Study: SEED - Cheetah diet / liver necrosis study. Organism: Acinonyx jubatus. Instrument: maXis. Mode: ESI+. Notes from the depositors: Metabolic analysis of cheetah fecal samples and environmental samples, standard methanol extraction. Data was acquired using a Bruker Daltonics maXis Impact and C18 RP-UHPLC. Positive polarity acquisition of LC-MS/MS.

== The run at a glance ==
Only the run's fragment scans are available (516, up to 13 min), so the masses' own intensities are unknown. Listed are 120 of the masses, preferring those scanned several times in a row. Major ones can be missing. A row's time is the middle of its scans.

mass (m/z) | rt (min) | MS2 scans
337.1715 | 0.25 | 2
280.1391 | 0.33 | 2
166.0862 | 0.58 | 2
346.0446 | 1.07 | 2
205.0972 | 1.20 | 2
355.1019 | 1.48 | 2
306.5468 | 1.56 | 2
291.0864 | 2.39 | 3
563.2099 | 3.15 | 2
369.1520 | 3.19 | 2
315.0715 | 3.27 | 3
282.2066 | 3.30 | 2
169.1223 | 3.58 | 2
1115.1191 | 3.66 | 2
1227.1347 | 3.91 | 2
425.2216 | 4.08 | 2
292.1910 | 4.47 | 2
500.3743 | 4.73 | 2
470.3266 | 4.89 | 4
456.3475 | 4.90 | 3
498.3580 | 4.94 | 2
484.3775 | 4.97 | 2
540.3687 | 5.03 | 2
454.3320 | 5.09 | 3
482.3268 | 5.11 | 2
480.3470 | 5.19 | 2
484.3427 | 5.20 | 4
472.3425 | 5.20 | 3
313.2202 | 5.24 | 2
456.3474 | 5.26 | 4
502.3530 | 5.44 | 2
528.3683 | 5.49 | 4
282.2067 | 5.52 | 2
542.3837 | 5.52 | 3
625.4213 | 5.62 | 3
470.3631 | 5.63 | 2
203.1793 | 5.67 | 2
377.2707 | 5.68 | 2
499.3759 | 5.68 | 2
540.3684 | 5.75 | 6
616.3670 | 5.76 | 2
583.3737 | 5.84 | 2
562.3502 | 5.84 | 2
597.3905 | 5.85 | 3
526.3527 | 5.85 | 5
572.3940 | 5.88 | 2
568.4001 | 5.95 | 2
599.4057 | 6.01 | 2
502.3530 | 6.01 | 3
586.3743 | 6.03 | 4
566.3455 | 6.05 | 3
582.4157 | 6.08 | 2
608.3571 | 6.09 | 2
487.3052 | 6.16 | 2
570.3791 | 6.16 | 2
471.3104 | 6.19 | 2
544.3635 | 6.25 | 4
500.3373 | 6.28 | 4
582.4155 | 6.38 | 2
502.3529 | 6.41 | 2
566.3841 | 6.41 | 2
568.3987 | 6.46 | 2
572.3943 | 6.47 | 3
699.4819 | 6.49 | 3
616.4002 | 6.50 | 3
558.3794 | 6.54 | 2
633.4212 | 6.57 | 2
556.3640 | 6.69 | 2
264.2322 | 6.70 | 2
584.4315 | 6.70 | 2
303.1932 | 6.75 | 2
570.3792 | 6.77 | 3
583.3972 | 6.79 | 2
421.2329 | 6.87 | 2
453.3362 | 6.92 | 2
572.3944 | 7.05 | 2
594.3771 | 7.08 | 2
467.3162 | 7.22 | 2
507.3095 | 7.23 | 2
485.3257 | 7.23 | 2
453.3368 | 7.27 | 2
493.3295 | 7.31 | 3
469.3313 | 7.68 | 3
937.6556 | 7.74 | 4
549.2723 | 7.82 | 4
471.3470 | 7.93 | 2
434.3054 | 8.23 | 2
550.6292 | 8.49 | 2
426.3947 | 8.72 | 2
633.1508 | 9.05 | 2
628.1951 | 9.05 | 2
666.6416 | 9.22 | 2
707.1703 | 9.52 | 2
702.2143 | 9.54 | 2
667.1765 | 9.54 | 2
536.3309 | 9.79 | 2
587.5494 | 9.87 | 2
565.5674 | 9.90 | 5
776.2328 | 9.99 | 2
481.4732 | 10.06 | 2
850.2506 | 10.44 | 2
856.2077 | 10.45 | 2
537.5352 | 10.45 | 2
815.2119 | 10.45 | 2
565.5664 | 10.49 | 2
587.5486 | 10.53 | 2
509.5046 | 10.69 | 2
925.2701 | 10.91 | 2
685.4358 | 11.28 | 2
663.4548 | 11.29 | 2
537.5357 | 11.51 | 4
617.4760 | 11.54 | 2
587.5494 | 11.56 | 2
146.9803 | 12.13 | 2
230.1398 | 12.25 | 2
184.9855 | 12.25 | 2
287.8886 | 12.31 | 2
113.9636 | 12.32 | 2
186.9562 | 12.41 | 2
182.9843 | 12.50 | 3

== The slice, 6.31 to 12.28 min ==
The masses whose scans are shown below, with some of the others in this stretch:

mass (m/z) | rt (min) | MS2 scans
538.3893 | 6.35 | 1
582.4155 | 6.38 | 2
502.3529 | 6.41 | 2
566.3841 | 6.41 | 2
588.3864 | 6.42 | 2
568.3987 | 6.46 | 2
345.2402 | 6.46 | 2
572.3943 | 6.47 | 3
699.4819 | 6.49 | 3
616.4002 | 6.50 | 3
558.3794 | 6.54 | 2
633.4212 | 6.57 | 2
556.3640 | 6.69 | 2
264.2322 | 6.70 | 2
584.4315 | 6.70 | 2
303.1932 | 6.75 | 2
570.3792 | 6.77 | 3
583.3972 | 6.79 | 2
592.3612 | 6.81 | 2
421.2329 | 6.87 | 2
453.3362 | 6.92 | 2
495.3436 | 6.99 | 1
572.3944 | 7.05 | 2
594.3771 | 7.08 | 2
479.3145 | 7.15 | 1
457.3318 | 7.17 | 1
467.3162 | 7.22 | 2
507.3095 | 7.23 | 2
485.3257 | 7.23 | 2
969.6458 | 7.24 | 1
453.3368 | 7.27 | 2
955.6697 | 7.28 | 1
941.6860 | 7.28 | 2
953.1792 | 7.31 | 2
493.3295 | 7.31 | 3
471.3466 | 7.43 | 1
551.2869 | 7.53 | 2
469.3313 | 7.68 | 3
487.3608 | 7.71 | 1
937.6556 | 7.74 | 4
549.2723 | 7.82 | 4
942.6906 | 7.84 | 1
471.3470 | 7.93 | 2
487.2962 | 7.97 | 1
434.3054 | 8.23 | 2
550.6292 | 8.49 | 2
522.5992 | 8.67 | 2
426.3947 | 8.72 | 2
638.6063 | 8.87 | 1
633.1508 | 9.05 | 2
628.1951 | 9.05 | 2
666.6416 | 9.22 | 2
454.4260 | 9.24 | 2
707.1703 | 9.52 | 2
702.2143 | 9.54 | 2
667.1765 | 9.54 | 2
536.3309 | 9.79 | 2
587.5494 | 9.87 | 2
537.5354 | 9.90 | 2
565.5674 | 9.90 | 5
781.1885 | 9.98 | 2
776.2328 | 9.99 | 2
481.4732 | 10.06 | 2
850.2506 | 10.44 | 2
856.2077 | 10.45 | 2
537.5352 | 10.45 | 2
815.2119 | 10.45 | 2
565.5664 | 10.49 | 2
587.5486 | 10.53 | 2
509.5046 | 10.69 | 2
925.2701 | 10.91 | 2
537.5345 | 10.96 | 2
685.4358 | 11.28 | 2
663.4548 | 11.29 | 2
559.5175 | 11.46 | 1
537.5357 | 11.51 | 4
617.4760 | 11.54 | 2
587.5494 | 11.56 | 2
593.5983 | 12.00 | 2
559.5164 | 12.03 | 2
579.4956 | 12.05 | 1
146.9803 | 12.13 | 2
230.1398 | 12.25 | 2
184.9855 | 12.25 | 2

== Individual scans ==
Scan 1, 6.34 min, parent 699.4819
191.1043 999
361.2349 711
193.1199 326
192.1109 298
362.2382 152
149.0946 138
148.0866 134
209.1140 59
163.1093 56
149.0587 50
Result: Tentative composition C40H68NaO8+. (p = 0.76).
Annotated peaks:
- 361.2349 C20H34NaO4+
- 193.1199 C10H18NaO2+
- 191.1043 C10H16NaO2+
- 163.1093 C9H16NaO+
- 149.0946 C8H14NaO+

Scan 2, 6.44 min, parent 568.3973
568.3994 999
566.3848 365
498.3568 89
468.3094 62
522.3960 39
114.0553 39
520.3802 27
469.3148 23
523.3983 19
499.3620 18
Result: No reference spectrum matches. Candidate ion formulas, none certain: C35H54NO5+, score 0.71. Under C35H54NO5+: assigned ions: 522.3960 C34H52NO3+, 520.3802 C34H50NO3+, 498.3568 C31H48NO4+, 468.3094 C29H42NO4+, 114.0553 C5H8NO2+.

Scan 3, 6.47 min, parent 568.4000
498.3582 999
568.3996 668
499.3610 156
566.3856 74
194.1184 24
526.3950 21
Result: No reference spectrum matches. Candidate ion formulas, none certain: C35H54NO5+, score 0.78.

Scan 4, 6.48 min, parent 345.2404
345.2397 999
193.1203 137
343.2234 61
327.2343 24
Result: Ion formula C20H34NaO3+; adduct and structure open. (p = 0.94).
Annotated peaks:
- 345.2397 precursor
- 193.1203 C10H18NaO2+

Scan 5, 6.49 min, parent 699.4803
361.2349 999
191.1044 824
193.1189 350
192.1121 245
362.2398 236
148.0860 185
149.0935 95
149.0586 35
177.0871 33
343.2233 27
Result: Tentative composition C40H68NaO8+. (p = 0.76).
Annotated peaks:
- 361.2349 C20H34NaO4+
- 191.1044 C10H16NaO2+
- 149.0935 C8H14NaO+

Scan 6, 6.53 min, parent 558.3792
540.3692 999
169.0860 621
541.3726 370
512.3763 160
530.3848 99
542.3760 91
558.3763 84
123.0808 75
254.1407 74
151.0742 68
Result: Tentative composition C33H52NO6+. (p = 0.70).
Annotated peaks:
- 558.3763 precursor
- 540.3692 C33H50NO5+
- 530.3848 C32H52NO5+
- 169.0860 C9H13O3+
- 123.0808 C8H11O+

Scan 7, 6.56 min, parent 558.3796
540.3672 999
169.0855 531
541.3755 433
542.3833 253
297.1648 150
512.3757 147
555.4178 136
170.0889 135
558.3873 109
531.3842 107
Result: Tentative composition C33H52NO6+. (p = 0.70).
Annotated peaks:
- 541.3755 C33H51NO5+•
- 540.3672 C33H50NO5+
- 512.3757 C32H50NO4+
- 297.1648 C23H21+
- 169.0855 C9H13O3+

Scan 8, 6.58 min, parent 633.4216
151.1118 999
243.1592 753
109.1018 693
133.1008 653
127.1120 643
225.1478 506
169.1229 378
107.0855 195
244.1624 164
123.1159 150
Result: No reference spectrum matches. No formula scored well. Fragments with one fitting formula: 169.1229 C10H17O2+, 151.1118 C10H15O+, 133.1008 C10H13+, 127.1120 C8H15O+, 109.1018 C8H13+, 107.0855 C8H11+.

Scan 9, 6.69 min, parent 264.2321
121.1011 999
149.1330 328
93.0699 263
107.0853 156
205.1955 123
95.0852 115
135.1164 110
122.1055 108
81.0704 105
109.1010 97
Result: Ion formula C17H30NO+; adduct and structure open. (p = 1.00).
Annotated peaks:
- 205.1955 C15H25+
- 149.1330 C11H17+
- 135.1164 C10H15+
- 121.1011 C9H13+
- 109.1010 C8H13+
- 107.0853 C8H11+
- 95.0852 C7H11+
- 93.0699 C7H9+
- 81.0704 C6H9+

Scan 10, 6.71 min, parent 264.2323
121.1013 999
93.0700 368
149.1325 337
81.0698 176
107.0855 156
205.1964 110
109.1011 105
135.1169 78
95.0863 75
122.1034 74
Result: Ion formula C17H30NO+; adduct and structure open. (p = 1.00). Class: Prenol lipids.
Annotated peaks:
- 149.1325 C11H17+
- 135.1169 C10H15+
- 121.1013 C9H13+
- 109.1011 C8H13+
- 107.0855 C8H11+
- 95.0863 C7H11+
- 93.0700 C7H9+
- 81.0698 C6H9+

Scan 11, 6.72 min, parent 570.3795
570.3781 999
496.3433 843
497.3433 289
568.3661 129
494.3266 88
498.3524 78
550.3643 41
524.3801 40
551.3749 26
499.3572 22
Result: Tentative composition C34H52NO6+. (p = 0.53).
Annotated peaks:
- 570.3781 precursor
- 496.3433 C31H46NO4+
- 494.3266 C31H44NO4+

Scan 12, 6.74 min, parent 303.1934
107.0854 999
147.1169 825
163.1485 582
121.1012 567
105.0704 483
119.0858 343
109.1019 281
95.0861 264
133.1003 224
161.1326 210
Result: Tentative composition C17H28NaO3+. (p = 0.69).
Annotated peaks:
- 163.1485 C12H19+
- 161.1326 C12H17+
- 147.1169 C11H15+
- 121.1012 C9H13+
- 119.0858 C9H11+
- 109.1019 C8H13+
- 107.0854 C8H11+
- 105.0704 C8H9+
- 95.0861 C7H11+

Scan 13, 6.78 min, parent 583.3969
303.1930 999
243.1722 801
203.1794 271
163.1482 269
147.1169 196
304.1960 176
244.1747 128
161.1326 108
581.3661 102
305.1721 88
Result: Ion formula C34H56NaO6+; adduct and structure open. (p = 0.92).
Annotated peaks:
- 305.1721 C16H26NaO4+
- 303.1930 C17H28NaO3+
- 243.1722 C15H24NaO+
- 203.1794 C15H23+
- 163.1482 C12H19+
- 161.1326 C12H17+
- 147.1169 C11H15+

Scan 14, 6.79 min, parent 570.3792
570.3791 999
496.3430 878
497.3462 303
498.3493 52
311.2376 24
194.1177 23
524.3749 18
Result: Tentative composition C34H52NO6+. (p = 0.53).
Annotated peaks:
- 570.3791 precursor
- 496.3430 C31H46NO4+

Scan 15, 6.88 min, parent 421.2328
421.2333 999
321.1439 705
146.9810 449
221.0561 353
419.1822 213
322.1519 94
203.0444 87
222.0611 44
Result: Ion C18H39NaO7P+, likely [M+Na]+ of C18H39O7P; structure open. (p = 0.98).
Annotated peaks:
- 421.2333 precursor
- 321.1439 C12H27NaO6P+
- 221.0561 C6H15NaO5P+
- 203.0444 C6H13NaO4P+
- 146.9810 C2H5NaO4P+
Structure candidates for C18H39O7P [M+Na]+, most likely first:
- Tri(butoxyethyl)phosphate, CCCCOCCOP(=O)(OCCOCCCC)OCCOCCCC, p=0.17
- something else, p=0.83

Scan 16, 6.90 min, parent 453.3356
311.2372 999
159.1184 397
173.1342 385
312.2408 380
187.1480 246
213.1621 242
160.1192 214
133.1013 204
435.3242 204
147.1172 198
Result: Ion C30H45O3+, likely [M+H]+ of C30H44O3; structure open. (p = 0.78).
Annotated peaks:
- 311.2372 C22H31O+
- 187.1480 C14H19+
- 147.1172 C11H15+
- 133.1013 C10H13+
Structure candidates, most likely first:
- CC(=CCCC(CO)C1CCC2(C)C3=C(CCC12C)C1(C)CCC(=O)C(C)(C)C1CC3)C(=O)O as [M+H-H2O]+, p=0.09
- CC(=CC=CC(C)C1CCC2(C)C3CCC4C(C)(C)C(=O)CCC45CC35CCC12C)C(=O)O as [M+H]+, p=0.07
- Ganodermalactone X, CC1=CCC(C(C)C2CCC3(C)C4=C(CCC23C)C2(C)CCC(=O)C(C)(C)C2CC4)OC1=O as [M+H]+, p=0.07
- something else, p=0.77

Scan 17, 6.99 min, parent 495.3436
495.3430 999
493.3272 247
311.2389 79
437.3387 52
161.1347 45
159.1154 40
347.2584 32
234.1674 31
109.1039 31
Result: Tentative composition C30H48NaO4+.

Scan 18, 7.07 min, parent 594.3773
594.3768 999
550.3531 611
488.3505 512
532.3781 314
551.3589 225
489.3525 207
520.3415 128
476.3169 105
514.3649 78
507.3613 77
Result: Tentative composition C34H53NNaO6+. (p = 0.59).
Annotated peaks:
- 594.3768 precursor
- 532.3781 C33H51NNaO3+
- 514.3649 C33H49NNaO2+
- 488.3505 C31H47NNaO2+
- 476.3169 C31H42NO3+

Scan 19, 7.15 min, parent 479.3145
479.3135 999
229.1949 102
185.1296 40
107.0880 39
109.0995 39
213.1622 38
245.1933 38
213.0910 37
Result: Ion formula C29H44NaO4+; adduct and structure open. Another ion of the same compound would help confirm this. (p = 0.93).
Annotated peaks:
- 479.3135 precursor
- 229.1949 C17H25+
- 213.0910 C14H13O2+

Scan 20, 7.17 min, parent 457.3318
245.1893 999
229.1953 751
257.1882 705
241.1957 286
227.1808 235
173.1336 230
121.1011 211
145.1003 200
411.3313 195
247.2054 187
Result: Ion formula C29H45O4+; adduct and structure open. (p = 0.97).
Annotated peaks:
- 247.2054 C17H27O+
- 245.1893 C17H25O+
- 241.1957 C18H25+
- 229.1953 C17H25+
- 173.1336 C13H17+
- 145.1003 C11H13+
- 121.1011 C9H13+

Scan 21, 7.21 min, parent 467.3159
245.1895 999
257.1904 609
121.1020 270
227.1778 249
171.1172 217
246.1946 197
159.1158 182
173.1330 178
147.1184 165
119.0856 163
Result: Ion C30H43O4+, likely [M+H]+ of C30H42O4; structure open. (p = 0.84).
Annotated peaks:
- 257.1904 C18H25O+
- 245.1895 C17H25O+
- 173.1330 C13H17+
- 171.1172 C13H15+
- 121.1020 C9H13+
- 119.0856 C9H11+

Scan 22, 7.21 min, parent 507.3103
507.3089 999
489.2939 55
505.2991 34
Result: Ion formula C30H44NaO5+; adduct and structure open. Another ion of the same compound would help confirm this.

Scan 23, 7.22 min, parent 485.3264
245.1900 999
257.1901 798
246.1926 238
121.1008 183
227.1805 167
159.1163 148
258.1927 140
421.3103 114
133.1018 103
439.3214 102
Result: Formula C30H44O5, ion [M+H]+. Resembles 3-Oxolanosta-8,24-diene-21,26-dioic acid (CC(=CCCC(C(=O)O)C1CCC2(C)C3=C(CCC12C)C1(C)CCC(=O)C(C)(C)C1CC3)C(=O)O) but not peak for peak; possibly an isomer.
Annotated peaks:
- 439.3214 C29H43O3+
- 421.3103 C29H41O2+
- 257.1901 C18H25O+
- 245.1900 C17H25O+
- 227.1805 C17H23+
- 159.1163 C12H15+
- 133.1018 C10H13+
- 121.1008 C9H13+

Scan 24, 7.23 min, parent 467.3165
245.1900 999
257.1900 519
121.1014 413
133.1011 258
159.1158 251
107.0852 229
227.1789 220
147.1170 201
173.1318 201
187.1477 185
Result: Appears at about the same time as scan 23, and the two masses fit one molecule, C30H44O5, as [M+H]+ there and [M+H-H2O]+ here. So this ion is probably C30H43O4+.
Annotated peaks:
- 257.1900 C18H25O+
- 245.1900 C17H25O+
- 227.1789 C17H23+
- 187.1477 C14H19+
- 173.1318 C13H17+
- 147.1170 C11H15+
- 133.1011 C10H13+
- 121.1014 C9H13+
- 107.0852 C8H11+

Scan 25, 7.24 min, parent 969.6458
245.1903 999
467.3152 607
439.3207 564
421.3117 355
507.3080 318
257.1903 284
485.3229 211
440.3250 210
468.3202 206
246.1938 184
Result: Elutes with scan 23, and together they fit one molecule, C30H44O5, as [M+H]+ there and [2M+H]+ here. The ion is then C60H89O10+.
Annotated peaks:
- 467.3152 C30H43O4+
- 439.3207 C29H43O3+
- 421.3117 C29H41O2+
- 257.1903 C18H25O+
- 245.1903 C17H25O+

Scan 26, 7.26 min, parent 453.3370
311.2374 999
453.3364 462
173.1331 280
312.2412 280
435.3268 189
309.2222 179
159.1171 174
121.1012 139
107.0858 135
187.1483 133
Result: Ion formula C30H45O3+; adduct and structure open. (p = 1.00).
Annotated peaks:
- 453.3364 precursor
- 435.3268 C30H43O2+
- 311.2374 C22H31O+
- 309.2222 C22H29O+
- 187.1483 C14H19+
- 173.1331 C13H17+
- 159.1171 C12H15+
- 121.1012 C9H13+
- 107.0858 C8H11+

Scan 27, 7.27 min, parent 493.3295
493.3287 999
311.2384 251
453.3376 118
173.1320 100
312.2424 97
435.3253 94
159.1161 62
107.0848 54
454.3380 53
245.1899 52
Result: Ion C30H46NaO4+, likely [M+Na]+ of C30H46O4; structure open. (p = 0.94).
Annotated peaks:
- 493.3287 precursor
- 453.3376 C30H45O3+
- 311.2384 C22H31O+
- 245.1899 C17H25O+
- 173.1320 C13H17+
- 159.1161 C12H15+
- 107.0848 C8H11+

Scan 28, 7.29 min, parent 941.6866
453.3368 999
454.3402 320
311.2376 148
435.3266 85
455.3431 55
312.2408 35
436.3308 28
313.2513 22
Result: Ion formula C60H93O8+; adduct and structure open. (p = 0.95).
Annotated peaks:
- 453.3368 C30H45O3+
- 435.3266 C30H43O2+
- 311.2376 C22H31O+

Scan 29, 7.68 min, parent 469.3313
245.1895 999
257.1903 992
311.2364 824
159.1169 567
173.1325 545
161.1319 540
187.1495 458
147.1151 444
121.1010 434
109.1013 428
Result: Ion formula C30H45O4+; adduct and structure open. (p = 1.00).
Annotated peaks:
- 311.2364 C22H31O+
- 257.1903 C18H25O+
- 245.1895 C17H25O+
- 173.1325 C13H17+
- 161.1319 C12H17+
- 159.1169 C12H15+
- 121.1010 C9H13+
- 109.1013 C8H13+

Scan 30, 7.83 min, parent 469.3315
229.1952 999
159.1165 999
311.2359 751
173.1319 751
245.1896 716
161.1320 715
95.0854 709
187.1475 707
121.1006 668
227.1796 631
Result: Ion formula C30H45O4+; adduct and structure open. (p = 0.98).
Annotated peaks:
- 311.2359 C22H31O+
- 245.1896 C17H25O+
- 229.1952 C17H25+
- 227.1796 C17H23+
- 187.1475 C14H19+
- 173.1319 C13H17+
- 161.1320 C12H17+
- 159.1165 C12H15+
- 121.1006 C9H13+
- 95.0854 C7H11+

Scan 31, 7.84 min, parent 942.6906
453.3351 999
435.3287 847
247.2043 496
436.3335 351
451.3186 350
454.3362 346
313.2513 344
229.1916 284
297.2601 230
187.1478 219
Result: Tentative composition C60H93O8+. The selected precursor is its M+1 isotope peak.

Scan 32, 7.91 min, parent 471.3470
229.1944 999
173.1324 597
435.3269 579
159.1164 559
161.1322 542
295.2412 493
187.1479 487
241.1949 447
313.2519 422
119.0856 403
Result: Level 3: related to the [M+H]+ ion of Trametenolic acid, CC(C)=CCCC(C(=O)O)C1CCC2(C)C3=C(CCC12C)C1(C)CCC(O)C(C)(C)C1CC3, with +O -H2 (+13.9793 Da). (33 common, 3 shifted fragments) That gives C30H46O4 ([M+H]+). Suggests CH2 oxidized to a carbonyl. Treat the relationship as a lead only.
Annotated peaks:
- 435.3269 C30H43O2+
- 313.2519 C22H33O+
- 295.2412 C22H31+
- 241.1949 C18H25+
- 229.1944 C17H25+
- 187.1479 C14H19+
- 173.1324 C13H17+
- 161.1322 C12H17+
- 159.1164 C12H15+
- 119.0856 C9H11+

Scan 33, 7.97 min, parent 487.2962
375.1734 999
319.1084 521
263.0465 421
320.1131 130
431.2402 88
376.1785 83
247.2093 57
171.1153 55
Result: [M+H]+ of C29H43O4P; best candidate, uncertain: CC(C)(C)c1cc2c(c(C(C)(C)C)c1)OP(=O)(O)Oc1c(cc(C(C)(C)C)cc1C(C)(C)C)C2. (p = 0.54).
Annotated peaks:
- 375.1734 C21H28O4P+
- 319.1084 C17H20O4P+
- 263.0465 C13H12O4P+
Structure candidates for C29H43O4P [M+H]+, most likely first:
- CC(C)(C)c1cc2c(c(C(C)(C)C)c1)OP(=O)(O)Oc1c(cc(C(C)(C)C)cc1C(C)(C)C)C2, p=0.54
- CC(C)(C)c1ccc2c(C(C)(C)C)c1Cc1c(C(C)(C)C)ccc(c1C(C)(C)C)OP(=O)(O)O2, p=0.04
- COP1(=O)Oc2c(cc(C(C)(C)C)cc2C(C)(C)C)-c2cc(C(C)(C)C)cc(C(C)(C)C)c2O1, p=0.04
- CC(C)(C)c1cc2c(c(C(C)(C)C)c1)Cc1c(cc(C(C)(C)C)cc1C(C)(C)C)OP(=O)(O)O2, p=0.04
- something else, p=0.34

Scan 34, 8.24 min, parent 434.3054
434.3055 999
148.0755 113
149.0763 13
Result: Tentative composition C29H40NO2+. (p = 0.77). Class: Organooxygen compounds.
Annotated peaks:
- 434.3055 precursor
- 148.0755 C9H10NO+

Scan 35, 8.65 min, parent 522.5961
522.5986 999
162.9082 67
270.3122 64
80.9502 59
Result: Tentative composition C36H76N+. A better scan would help confirm this.

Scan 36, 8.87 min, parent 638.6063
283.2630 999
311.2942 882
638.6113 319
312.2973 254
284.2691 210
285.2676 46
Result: Tentative composition C40H80NO4+. (p = 0.85).
Annotated peaks:
- 638.6113 precursor
- 311.2942 C20H39O2+
- 283.2630 C18H35O2+

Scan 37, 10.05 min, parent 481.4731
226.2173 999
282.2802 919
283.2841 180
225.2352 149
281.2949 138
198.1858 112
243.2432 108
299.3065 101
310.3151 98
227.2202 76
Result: Ion C30H61N2O2+, likely [M+H]+ of C30H60N2O2; structure open. (p = 0.97).
Annotated peaks:
- 299.3065 C18H39N2O+
- 282.2802 C18H36NO+
- 281.2949 C18H37N2+
- 243.2432 C14H31N2O+
- 226.2173 C14H28NO+
- 198.1858 C12H24NO+
Structure candidates for C30H60N2O2 [M+H]+, most likely first:
- CCCCCCCCCCCCCCCC(=O)NCCNC(=O)CCCCCCCCCCC (in silico), p=0.18
- something else, p=0.82

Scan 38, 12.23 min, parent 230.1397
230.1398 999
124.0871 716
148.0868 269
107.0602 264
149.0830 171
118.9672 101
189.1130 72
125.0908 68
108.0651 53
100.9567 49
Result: Ion formula C12H16N5+; adduct and structure open. (p = 1.00).
Annotated peaks:
- 230.1398 precursor
- 189.1130 C10H13N4+
- 149.0830 C7H9N4+
- 148.0868 C8H10N3+
- 124.0871 C6H10N3+
- 107.0602 C6H7N2+

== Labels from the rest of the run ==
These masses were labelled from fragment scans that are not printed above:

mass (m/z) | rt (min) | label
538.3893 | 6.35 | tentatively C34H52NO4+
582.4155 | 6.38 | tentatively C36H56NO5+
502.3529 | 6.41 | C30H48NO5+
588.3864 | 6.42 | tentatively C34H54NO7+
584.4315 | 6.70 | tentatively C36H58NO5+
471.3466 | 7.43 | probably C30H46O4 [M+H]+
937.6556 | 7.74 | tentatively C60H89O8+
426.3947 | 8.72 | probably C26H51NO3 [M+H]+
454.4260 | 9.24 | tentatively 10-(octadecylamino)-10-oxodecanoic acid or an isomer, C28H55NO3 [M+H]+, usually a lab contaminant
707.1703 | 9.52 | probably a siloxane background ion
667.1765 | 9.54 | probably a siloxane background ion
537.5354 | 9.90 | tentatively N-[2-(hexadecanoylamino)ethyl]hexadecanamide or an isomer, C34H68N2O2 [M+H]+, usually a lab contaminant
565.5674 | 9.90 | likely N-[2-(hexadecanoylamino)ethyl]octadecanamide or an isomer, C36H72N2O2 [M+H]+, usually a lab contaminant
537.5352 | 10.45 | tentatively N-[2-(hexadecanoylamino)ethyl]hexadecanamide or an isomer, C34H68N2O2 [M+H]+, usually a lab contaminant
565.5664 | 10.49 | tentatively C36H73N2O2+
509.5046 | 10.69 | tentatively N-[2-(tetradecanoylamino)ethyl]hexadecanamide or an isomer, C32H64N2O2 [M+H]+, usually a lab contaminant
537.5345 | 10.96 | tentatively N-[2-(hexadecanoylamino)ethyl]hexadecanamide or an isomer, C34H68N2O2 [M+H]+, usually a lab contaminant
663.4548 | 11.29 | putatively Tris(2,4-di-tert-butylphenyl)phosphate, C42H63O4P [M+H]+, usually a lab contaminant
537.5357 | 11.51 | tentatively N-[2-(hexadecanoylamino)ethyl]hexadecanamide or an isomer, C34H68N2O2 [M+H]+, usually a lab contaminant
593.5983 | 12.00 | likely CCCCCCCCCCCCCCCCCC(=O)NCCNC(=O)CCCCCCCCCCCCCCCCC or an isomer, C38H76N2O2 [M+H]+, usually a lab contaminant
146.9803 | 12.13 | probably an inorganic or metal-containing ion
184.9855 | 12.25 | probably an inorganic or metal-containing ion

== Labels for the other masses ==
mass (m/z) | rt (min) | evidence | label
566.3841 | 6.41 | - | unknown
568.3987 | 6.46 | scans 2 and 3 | unknown
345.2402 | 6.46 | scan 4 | C20H34NaO3+
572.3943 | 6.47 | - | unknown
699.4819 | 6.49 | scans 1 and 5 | tentatively C40H68NaO8+
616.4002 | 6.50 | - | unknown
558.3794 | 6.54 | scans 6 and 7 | tentatively C33H52NO6+
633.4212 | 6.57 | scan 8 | unknown
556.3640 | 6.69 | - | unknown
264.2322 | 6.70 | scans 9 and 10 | C17H30NO+
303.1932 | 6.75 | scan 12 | tentatively C17H28NaO3+
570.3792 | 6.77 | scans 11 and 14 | tentatively C34H52NO6+
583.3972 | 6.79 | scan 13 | C34H56NaO6+
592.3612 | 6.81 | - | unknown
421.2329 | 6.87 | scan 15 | probably C18H39O7P [M+Na]+
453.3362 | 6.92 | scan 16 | probably C30H44O3 [M+H]+
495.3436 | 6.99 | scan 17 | tentatively C30H48NaO4+
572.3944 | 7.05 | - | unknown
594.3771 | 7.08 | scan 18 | tentatively C34H53NNaO6+
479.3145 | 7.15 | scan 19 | probably C29H44NaO4+
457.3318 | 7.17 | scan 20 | C29H45O4+
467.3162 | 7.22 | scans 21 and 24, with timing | probably [M+H-H2O]+ of the molecule that gives 485.3257 (tentatively 3-Oxolanosta-8,24-diene-21,26-dioic acid or an isomer)
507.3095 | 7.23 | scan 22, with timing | probably [M+Na]+ of the molecule that gives 485.3257 (tentatively 3-Oxolanosta-8,24-diene-21,26-dioic acid or an isomer)
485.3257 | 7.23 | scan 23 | tentatively 3-Oxolanosta-8,24-diene-21,26-dioic acid or an isomer, C30H44O5 [M+H]+
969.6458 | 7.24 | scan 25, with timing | probably [2M+H]+ of the molecule that gives 485.3257 (tentatively 3-Oxolanosta-8,24-diene-21,26-dioic acid or an isomer)
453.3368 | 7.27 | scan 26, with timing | probably [M+H-H2O]+ of the molecule that gives 493.3295 (C30H46O4)
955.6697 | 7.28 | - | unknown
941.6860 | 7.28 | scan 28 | C60H93O8+
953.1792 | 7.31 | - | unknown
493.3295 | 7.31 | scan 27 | probably C30H46O4 [M+Na]+
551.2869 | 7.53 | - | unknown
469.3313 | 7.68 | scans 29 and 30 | C30H45O4+
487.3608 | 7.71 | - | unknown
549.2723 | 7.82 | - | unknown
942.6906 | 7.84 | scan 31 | perhaps an isotope peak of C60H93O8+
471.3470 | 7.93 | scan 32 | probably C30H46O4 [M+H]+
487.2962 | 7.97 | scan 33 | tentatively CC(C)(C)c1cc2c(c(C(C)(C)C)c1)OP(=O)(O)Oc1c(cc(C(C)(C)C)cc1C(C)(C)C)C2, C29H43O4P [M+H]+, usually a lab contaminant
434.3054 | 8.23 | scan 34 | tentatively C29H40NO2+
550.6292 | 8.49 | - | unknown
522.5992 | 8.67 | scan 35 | tentatively C36H76N+
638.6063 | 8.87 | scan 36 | tentatively C40H80NO4+
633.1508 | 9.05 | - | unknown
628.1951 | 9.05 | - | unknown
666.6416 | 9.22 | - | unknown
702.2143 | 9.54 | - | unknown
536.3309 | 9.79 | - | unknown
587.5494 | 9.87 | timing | probably [M+Na]+ of the molecule that gives 565.5674 (likely N-[2-(hexadecanoylamino)ethyl]octadecanamide or an isomer), usually a lab contaminant
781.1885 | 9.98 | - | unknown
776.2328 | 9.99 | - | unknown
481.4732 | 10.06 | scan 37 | probably C30H60N2O2 [M+H]+
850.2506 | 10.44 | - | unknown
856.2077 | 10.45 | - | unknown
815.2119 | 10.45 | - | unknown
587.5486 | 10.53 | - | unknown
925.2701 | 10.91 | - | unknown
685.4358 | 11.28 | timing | probably [M+Na]+ of the molecule that gives 663.4548 (putatively Tris(2,4-di-tert-butylphenyl)phosphate), usually a lab contaminant
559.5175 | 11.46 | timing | probably [M+Na]+ of the molecule that gives 537.5357 (tentatively N-[2-(hexadecanoylamino)ethyl]hexadecanamide or an isomer), usually a lab contaminant
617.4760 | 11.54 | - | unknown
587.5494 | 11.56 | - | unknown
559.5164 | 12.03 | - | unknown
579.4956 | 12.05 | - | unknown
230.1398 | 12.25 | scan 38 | C12H16N5+

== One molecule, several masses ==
- At 7.23 min, 4 masses probably come from one molecule, tentatively 3-Oxolanosta-8,24-diene-21,26-dioic acid or an isomer (C30H44O5): 485.3257 [M+H]+, 507.3095 [M+Na]+, 467.3162 [M+H-H2O]+ and 969.6458 [2M+H]+.
- At 7.31 min, 2 masses probably come from one molecule, C30H46O4: 493.3295 [M+Na]+ and 453.3368 [M+H-H2O]+.
- At 9.90 min, 2 masses probably come from one molecule, likely N-[2-(hexadecanoylamino)ethyl]octadecanamide or an isomer (C36H72N2O2), usually a lab contaminant: 565.5674 [M+H]+ and 587.5494 [M+Na]+.
- At 11.29 min, 2 masses probably come from one molecule, putatively Tris(2,4-di-tert-butylphenyl)phosphate (C42H63O4P), usually a lab contaminant: 663.4548 [M+H]+ and 685.4358 [M+Na]+.
- At 11.51 min, 2 masses probably come from one molecule, tentatively N-[2-(hexadecanoylamino)ethyl]hexadecanamide or an isomer (C34H68N2O2), usually a lab contaminant: 537.5357 [M+H]+ and 559.5175 [M+Na]+.